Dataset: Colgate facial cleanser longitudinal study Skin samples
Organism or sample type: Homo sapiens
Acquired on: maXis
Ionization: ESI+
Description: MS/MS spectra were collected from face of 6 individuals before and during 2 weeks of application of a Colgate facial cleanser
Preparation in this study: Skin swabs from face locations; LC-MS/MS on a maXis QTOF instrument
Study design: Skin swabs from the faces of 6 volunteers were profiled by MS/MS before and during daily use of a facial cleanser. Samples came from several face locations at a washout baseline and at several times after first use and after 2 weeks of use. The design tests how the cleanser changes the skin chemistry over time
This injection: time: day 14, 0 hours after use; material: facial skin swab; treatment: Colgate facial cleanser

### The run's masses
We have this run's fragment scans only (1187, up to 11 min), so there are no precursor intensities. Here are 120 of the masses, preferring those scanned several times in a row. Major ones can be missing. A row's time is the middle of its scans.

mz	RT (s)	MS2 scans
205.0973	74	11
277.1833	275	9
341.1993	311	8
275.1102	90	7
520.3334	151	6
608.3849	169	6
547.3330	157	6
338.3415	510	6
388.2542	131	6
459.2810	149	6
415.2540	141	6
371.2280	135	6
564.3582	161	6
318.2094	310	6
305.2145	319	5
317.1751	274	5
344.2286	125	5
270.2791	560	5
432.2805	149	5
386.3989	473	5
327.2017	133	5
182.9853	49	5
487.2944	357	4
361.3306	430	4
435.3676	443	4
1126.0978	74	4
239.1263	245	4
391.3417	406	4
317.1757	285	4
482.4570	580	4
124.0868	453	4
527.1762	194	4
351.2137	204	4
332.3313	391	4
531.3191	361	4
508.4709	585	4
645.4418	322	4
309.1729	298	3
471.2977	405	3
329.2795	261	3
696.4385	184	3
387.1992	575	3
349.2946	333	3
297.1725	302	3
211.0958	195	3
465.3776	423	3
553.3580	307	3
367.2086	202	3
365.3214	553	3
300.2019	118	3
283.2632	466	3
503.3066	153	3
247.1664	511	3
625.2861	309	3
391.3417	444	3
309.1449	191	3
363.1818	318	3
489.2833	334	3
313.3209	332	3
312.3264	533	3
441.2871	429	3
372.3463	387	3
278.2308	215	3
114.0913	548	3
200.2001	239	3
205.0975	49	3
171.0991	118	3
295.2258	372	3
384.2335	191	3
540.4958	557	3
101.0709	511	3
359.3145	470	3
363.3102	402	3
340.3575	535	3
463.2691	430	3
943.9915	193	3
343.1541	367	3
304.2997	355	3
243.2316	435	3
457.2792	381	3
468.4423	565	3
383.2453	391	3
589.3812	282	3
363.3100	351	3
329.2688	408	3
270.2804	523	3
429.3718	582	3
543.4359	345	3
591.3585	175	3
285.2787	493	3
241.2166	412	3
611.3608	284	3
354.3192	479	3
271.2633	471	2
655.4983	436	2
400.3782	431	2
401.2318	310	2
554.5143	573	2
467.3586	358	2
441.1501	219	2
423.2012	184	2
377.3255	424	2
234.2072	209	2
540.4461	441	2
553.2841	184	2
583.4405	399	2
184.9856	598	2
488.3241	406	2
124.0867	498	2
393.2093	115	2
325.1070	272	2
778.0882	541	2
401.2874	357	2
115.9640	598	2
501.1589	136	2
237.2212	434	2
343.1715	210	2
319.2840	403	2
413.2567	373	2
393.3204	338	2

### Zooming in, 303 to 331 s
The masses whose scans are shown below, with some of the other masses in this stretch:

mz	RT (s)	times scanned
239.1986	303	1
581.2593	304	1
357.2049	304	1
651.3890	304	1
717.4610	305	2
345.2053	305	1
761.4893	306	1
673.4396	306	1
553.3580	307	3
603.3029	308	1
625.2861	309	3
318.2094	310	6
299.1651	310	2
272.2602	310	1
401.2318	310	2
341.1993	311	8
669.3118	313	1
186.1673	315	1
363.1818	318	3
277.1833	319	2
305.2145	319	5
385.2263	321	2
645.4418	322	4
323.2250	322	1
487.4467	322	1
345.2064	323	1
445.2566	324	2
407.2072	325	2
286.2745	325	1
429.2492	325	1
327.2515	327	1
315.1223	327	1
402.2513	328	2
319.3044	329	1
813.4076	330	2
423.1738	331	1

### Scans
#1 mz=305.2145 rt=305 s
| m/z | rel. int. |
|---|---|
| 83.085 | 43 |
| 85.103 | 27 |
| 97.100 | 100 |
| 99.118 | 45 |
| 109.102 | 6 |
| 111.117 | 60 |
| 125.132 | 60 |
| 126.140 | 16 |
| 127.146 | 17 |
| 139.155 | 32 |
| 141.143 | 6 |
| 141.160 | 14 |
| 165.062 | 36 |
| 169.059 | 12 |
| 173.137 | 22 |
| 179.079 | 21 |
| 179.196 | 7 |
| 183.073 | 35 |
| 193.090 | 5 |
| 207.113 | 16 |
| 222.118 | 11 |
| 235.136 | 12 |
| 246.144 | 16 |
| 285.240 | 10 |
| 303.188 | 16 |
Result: Low-mass fragments fit 125.132 C9H17+, 111.117 C8H15+, 99.118 C7H15+, 97.100 C7H13+, 83.085 C6H11+. Formula candidates: C16H33O3S+, score 0.29. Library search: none.

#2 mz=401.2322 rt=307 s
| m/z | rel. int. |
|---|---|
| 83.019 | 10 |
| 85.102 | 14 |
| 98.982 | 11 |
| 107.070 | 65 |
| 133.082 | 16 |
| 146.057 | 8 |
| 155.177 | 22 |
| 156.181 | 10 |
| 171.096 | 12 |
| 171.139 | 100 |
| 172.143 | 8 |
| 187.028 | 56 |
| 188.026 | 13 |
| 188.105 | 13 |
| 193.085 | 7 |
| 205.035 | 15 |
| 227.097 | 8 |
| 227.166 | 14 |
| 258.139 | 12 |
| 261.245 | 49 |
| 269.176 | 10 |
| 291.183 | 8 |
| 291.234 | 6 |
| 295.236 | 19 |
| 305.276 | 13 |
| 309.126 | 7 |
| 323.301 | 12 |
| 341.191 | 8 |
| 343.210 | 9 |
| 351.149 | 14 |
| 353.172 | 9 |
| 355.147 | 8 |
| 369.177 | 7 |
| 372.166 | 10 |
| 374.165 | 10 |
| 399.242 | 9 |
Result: Tentative composition C24H33O5+. Much of the strong signal is not assigned to this ion.

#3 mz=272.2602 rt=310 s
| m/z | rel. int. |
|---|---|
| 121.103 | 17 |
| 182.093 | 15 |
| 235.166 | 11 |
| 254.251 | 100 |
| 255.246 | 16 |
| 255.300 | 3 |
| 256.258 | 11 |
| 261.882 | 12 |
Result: Tentative composition C16H34NO2+. This scan alone may not settle the call.

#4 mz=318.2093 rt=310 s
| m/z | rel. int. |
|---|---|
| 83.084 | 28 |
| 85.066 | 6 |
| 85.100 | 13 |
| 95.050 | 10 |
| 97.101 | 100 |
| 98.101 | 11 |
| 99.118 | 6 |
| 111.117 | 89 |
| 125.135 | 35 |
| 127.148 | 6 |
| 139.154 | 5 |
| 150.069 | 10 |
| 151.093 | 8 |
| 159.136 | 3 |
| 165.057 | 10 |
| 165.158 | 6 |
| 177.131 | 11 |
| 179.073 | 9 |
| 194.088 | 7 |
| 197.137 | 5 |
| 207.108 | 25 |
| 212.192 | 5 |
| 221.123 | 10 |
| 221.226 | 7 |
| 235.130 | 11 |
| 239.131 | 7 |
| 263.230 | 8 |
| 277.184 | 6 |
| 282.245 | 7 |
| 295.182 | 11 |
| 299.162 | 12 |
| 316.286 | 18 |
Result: Tentative composition C16H32NO3S+.
Fragment ions: m/z 85.066 C5H9O+; m/z 95.050 C6H7O+; m/z 97.101 C7H13+; m/z 99.118 C7H15+; m/z 111.117 C8H15+; m/z 127.148 C9H19+; m/z 165.057 C6H13O3S+; m/z 177.131 C9H21OS+; m/z 179.073 C7H15O3S+; m/z 197.137 C12H21S+; m/z 221.226 C16H29+ (H3NO3S lost); m/z 277.184 C14H29O3S+ (C2H3N lost)

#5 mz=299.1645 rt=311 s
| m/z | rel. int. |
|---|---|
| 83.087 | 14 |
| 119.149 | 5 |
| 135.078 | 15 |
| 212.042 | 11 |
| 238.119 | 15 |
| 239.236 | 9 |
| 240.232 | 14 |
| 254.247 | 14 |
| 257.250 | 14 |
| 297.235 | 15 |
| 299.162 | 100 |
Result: Tentative composition C19H23O3+. This scan alone may not settle the call.

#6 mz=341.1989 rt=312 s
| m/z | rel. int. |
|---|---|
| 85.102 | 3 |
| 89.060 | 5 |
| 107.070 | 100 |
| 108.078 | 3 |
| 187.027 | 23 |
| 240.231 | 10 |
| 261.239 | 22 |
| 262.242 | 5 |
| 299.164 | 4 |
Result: Tentatively 2-(2-undecoxyethoxy)ethyl hydrogen sulfate, CCCCCCCCCCCOCCOCCOS(=O)(=O)O or a related isomer (C15H32O6S, [M+H]+). This scan alone may not settle the call.
Fragment ions: m/z 89.060 C4H9O2+; m/z 107.070 C4H11O3+; m/z 187.027 C4H11O6S+

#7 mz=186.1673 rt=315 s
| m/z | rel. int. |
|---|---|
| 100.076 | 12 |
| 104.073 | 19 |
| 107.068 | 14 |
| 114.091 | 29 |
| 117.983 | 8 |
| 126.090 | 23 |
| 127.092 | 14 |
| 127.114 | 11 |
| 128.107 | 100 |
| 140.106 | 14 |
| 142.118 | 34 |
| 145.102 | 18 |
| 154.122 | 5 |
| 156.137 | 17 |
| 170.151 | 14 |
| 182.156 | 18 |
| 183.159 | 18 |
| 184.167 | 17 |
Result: Formula: undetermined. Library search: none.

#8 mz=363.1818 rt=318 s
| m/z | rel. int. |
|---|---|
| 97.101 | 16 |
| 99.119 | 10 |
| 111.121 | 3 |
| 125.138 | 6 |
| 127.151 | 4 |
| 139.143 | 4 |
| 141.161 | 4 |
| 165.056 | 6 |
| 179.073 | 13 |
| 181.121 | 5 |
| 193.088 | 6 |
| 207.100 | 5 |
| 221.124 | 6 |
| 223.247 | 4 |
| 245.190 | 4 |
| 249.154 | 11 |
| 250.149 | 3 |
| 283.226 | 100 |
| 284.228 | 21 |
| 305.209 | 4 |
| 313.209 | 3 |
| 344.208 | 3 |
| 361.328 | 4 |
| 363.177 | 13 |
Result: C15H32NaO6S+; most likely C15H32O6S as [M+Na]+. No structure assigned. This scan alone may not settle the call.
Fragment ions: m/z 97.101 C7H13+; m/z 179.073 C7H15O3S+; m/z 181.121 C11H17O2+; m/z 193.088 C8H17O3S+; m/z 283.226 C15H32NaO3+ (SO3 lost); m/z 363.177 C15H32NaO6S+ (precursor)
Structure candidates for C15H32O6S [M+Na]+, most likely first: 18% 2-(2-undecoxyethoxy)ethyl hydrogen sulfate, CCCCCCCCCCCOCCOCCOS(=O)(=O)O; 9% (3-dodecoxy-2-hydroxypropyl) hydrogen sulfate, CCCCCCCCCCCCOCC(O)COS(=O)(=O)O; 3% (2-dodecoxy-3-hydroxypropyl) hydrogen sulfate, CCCCCCCCCCCCOC(CO)COS(=O)(=O)O; 70% none of these

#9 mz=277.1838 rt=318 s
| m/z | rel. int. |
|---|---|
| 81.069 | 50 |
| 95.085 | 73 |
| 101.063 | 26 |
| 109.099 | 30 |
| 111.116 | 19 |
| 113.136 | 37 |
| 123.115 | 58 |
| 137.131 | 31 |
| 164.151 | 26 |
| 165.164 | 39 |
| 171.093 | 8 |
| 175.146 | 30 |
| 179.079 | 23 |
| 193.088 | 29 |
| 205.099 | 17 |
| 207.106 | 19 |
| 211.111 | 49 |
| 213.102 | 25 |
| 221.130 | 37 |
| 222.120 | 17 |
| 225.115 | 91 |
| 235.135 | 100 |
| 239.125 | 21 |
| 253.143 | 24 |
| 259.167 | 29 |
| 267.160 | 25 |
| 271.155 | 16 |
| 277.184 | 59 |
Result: Tentative composition C14H29O3S+. This scan alone may not settle the call. Much of the strong signal is not assigned to this ion.

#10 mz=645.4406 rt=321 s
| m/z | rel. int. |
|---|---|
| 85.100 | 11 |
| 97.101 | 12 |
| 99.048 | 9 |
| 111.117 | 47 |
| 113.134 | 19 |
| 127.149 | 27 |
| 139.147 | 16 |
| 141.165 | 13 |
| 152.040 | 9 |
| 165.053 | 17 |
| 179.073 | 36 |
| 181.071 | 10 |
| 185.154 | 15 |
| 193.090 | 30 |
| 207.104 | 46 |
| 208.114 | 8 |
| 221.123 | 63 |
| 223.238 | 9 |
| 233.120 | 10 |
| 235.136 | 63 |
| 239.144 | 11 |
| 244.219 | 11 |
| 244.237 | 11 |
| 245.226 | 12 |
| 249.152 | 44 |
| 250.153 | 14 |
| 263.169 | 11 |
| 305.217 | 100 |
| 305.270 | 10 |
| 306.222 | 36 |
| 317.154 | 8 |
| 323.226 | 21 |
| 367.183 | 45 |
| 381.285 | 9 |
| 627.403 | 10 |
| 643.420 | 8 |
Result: Ion formula C32H69O8S2+; adduct and structure open.
Fragment ions: m/z 85.100 C6H13+; m/z 97.101 C7H13+; m/z 111.117 C8H15+; m/z 127.149 C9H19+; m/z 139.147 C10H19+; m/z 141.165 C10H21+; m/z 179.073 C7H15O3S+; m/z 185.154 C11H21O2+; m/z 193.090 C8H17O3S+; m/z 207.104 C9H19O3S+; m/z 233.120 C11H21O3S+; m/z 235.136 C11H23O3S+; m/z 239.144 C17H19O+; m/z 245.226 C18H29+; m/z 249.152 C12H25O3S+; m/z 305.270 C17H37O4+; m/z 323.226 C16H35O4S+; m/z 381.285 C19H41O7+

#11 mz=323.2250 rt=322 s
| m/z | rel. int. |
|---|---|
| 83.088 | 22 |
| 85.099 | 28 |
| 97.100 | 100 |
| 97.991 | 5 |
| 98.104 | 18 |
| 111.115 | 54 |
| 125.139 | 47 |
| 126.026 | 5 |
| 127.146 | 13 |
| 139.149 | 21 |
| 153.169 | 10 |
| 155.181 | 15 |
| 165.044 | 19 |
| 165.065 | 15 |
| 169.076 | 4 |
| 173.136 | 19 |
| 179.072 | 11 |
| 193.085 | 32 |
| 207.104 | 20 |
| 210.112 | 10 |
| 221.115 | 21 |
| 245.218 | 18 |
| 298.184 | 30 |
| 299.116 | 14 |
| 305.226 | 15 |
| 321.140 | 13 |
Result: Tentative composition C16H35O4S+. Much of the strong signal is not assigned to this ion.

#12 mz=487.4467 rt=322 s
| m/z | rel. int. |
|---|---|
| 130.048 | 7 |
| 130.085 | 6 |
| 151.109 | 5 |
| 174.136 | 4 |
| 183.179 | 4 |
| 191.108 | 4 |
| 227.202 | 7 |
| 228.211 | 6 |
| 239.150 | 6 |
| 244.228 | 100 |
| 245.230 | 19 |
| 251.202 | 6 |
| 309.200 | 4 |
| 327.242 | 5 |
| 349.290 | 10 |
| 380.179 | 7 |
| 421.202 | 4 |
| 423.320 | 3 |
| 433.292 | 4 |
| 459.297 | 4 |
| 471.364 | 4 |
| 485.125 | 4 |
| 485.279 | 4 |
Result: Ion formula C28H59N2O4+; adduct and structure open. This scan alone may not settle the call.
Fragment ions: m/z 130.048 C5H8NO3+; m/z 130.085 C6H12NO2+; m/z 244.228 C14H30NO2+; m/z 251.202 C16H27O2+

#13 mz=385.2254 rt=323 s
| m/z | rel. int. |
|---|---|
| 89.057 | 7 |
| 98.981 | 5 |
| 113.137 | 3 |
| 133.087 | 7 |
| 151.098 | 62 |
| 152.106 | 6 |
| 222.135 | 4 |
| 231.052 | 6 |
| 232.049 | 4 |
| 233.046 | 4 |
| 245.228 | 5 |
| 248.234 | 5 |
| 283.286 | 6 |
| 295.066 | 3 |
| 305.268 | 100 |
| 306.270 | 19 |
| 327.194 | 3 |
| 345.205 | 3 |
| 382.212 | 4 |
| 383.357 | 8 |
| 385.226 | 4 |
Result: Tentatively 2-[2-(2-undecoxyethoxy)ethoxy]ethyl hydrogen sulfate, CCCCCCCCCCCOCCOCCOCCOS(=O)(=O)O or a related isomer (C17H36O7S, [M+H]+). This scan alone may not settle the call.
Fragment ions: m/z 133.087 C6H13O3+; m/z 231.052 C6H15O7S+; m/z 245.228 C15H33S+; m/z 305.268 C17H37O4+ (SO3 lost); m/z 385.226 C17H37O7S+ (precursor)

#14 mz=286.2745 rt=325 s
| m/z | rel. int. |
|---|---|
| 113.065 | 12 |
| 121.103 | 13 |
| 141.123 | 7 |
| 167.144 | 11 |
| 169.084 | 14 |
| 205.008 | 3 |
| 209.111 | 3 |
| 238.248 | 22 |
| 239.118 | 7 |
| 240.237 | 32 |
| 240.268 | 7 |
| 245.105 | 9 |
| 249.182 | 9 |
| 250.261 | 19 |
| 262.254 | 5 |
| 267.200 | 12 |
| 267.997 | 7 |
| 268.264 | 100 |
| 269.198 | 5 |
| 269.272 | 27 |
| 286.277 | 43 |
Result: C17H36NO2+; most likely C17H35NO2 as [M+H]+. No structure assigned.

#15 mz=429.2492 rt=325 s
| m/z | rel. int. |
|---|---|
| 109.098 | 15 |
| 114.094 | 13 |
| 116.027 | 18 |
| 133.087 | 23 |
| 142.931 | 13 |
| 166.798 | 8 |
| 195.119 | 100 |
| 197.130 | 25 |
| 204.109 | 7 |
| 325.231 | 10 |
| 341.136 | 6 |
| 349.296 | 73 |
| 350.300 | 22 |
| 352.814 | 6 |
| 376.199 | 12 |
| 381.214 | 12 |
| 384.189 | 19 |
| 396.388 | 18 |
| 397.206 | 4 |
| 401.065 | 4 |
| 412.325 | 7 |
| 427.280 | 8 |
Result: Tentative composition C19H41O8S+. This scan alone may not settle the call.

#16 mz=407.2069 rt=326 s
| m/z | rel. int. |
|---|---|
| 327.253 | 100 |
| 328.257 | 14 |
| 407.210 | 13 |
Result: Elutes with scan 13, and together they fit one molecule, C17H36O7S, as [M+H]+ there and [M+Na]+ here. So this ion is probably C17H36NaO7S+.

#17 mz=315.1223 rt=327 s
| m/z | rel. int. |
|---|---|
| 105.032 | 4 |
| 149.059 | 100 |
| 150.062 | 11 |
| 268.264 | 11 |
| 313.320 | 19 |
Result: Likely Diethylene glycol dibenzoate, O=C(OCCOCCOC(=O)c1ccccc1)c1ccccc1 (C18H18O5, [M+H]+). This scan alone may not settle the call.
Fragment ions: m/z 149.059 C9H9O2+ (*CCOC(=O)c1ccccc1)
Structure candidates for C18H18O5 [M+H]+, most likely first: 87% Diethylene glycol dibenzoate, O=C(OCCOCCOC(=O)c1ccccc1)c1ccccc1; 13% none of these

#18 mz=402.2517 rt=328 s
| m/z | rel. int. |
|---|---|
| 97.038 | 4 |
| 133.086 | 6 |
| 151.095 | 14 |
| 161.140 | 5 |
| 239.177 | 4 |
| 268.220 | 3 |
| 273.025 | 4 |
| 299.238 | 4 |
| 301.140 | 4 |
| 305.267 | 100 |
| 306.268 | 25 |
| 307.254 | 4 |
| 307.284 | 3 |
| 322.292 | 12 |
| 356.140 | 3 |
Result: C17H40NO7S+; most likely C17H36O7S as [M+NH4]+. No structure assigned.
Fragment ions: m/z 133.086 C6H13O3+; m/z 151.095 C6H15O4+; m/z 305.267 C17H37O4+ (H3NO3S lost)
Structure candidates for C17H36O7S [M+NH4]+, most likely first: 47% 2-[2-(2-undecoxyethoxy)ethoxy]ethyl hydrogen sulfate, CCCCCCCCCCCOCCOCCOCCOS(=O)(=O)O; 53% none of these

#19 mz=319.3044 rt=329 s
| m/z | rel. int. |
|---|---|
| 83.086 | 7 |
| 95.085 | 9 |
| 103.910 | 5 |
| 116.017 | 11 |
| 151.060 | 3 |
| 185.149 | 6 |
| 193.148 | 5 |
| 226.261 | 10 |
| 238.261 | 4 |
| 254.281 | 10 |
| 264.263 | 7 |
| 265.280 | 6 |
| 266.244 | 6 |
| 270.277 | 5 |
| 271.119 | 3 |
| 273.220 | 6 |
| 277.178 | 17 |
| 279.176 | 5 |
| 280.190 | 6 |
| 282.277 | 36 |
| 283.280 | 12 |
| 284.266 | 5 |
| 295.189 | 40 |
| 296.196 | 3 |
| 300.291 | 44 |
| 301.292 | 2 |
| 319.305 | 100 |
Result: Neutral losses: H2O + NH3 to 284.266. Low-mass fragments fit 95.085 C7H11+, 83.086 C6H11+. Formula: undetermined. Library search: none.

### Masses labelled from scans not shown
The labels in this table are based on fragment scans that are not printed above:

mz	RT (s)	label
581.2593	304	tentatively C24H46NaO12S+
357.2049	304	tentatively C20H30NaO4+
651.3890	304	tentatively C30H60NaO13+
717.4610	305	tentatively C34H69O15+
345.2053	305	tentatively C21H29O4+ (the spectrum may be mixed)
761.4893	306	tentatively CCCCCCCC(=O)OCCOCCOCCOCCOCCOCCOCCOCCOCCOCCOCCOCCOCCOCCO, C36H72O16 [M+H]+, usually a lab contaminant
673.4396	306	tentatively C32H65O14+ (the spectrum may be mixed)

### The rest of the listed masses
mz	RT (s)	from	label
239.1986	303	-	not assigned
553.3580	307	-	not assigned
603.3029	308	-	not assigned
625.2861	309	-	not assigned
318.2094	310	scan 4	tentatively C16H32NO3S+
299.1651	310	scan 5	tentatively C19H23O3+
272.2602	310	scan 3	tentatively C16H34NO2+
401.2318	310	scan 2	tentatively C24H33O5+ (the spectrum may be mixed)
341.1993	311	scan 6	tentatively 2-(2-undecoxyethoxy)ethyl hydrogen sulfate or an isomer, C15H32O6S [M+H]+, usually a lab contaminant
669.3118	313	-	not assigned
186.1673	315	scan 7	not assigned
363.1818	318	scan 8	probably C15H32O6S [M+Na]+
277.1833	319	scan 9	tentatively C14H29O3S+ (the spectrum may be mixed)
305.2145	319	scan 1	not assigned
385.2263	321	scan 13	tentatively 2-[2-(2-undecoxyethoxy)ethoxy]ethyl hydrogen sulfate or an isomer, C17H36O7S [M+H]+, usually a lab contaminant
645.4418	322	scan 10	C32H69O8S2+
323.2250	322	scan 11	tentatively C16H35O4S+ (the spectrum may be mixed)
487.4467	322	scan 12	probably C28H59N2O4+
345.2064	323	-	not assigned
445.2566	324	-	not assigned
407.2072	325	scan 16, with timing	probably [M+Na]+ of the molecule that gives 385.2263 (C17H36O7S), usually a lab contaminant
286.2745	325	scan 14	probably C17H35NO2 [M+H]+
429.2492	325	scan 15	tentatively C19H41O8S+
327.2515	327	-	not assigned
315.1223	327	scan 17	likely Diethylene glycol dibenzoate, C18H18O5 [M+H]+, usually a lab contaminant
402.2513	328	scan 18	probably C17H36O7S [M+NH4]+
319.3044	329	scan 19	not assigned
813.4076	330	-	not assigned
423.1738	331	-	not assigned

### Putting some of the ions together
- At 321 s, 2 masses probably come from one molecule, tentatively 2-[2-(2-undecoxyethoxy)ethoxy]ethyl hydrogen sulfate or an isomer (C17H36O7S), usually a lab contaminant: 385.2263 [M+H]+ and 407.2072 [M+Na]+.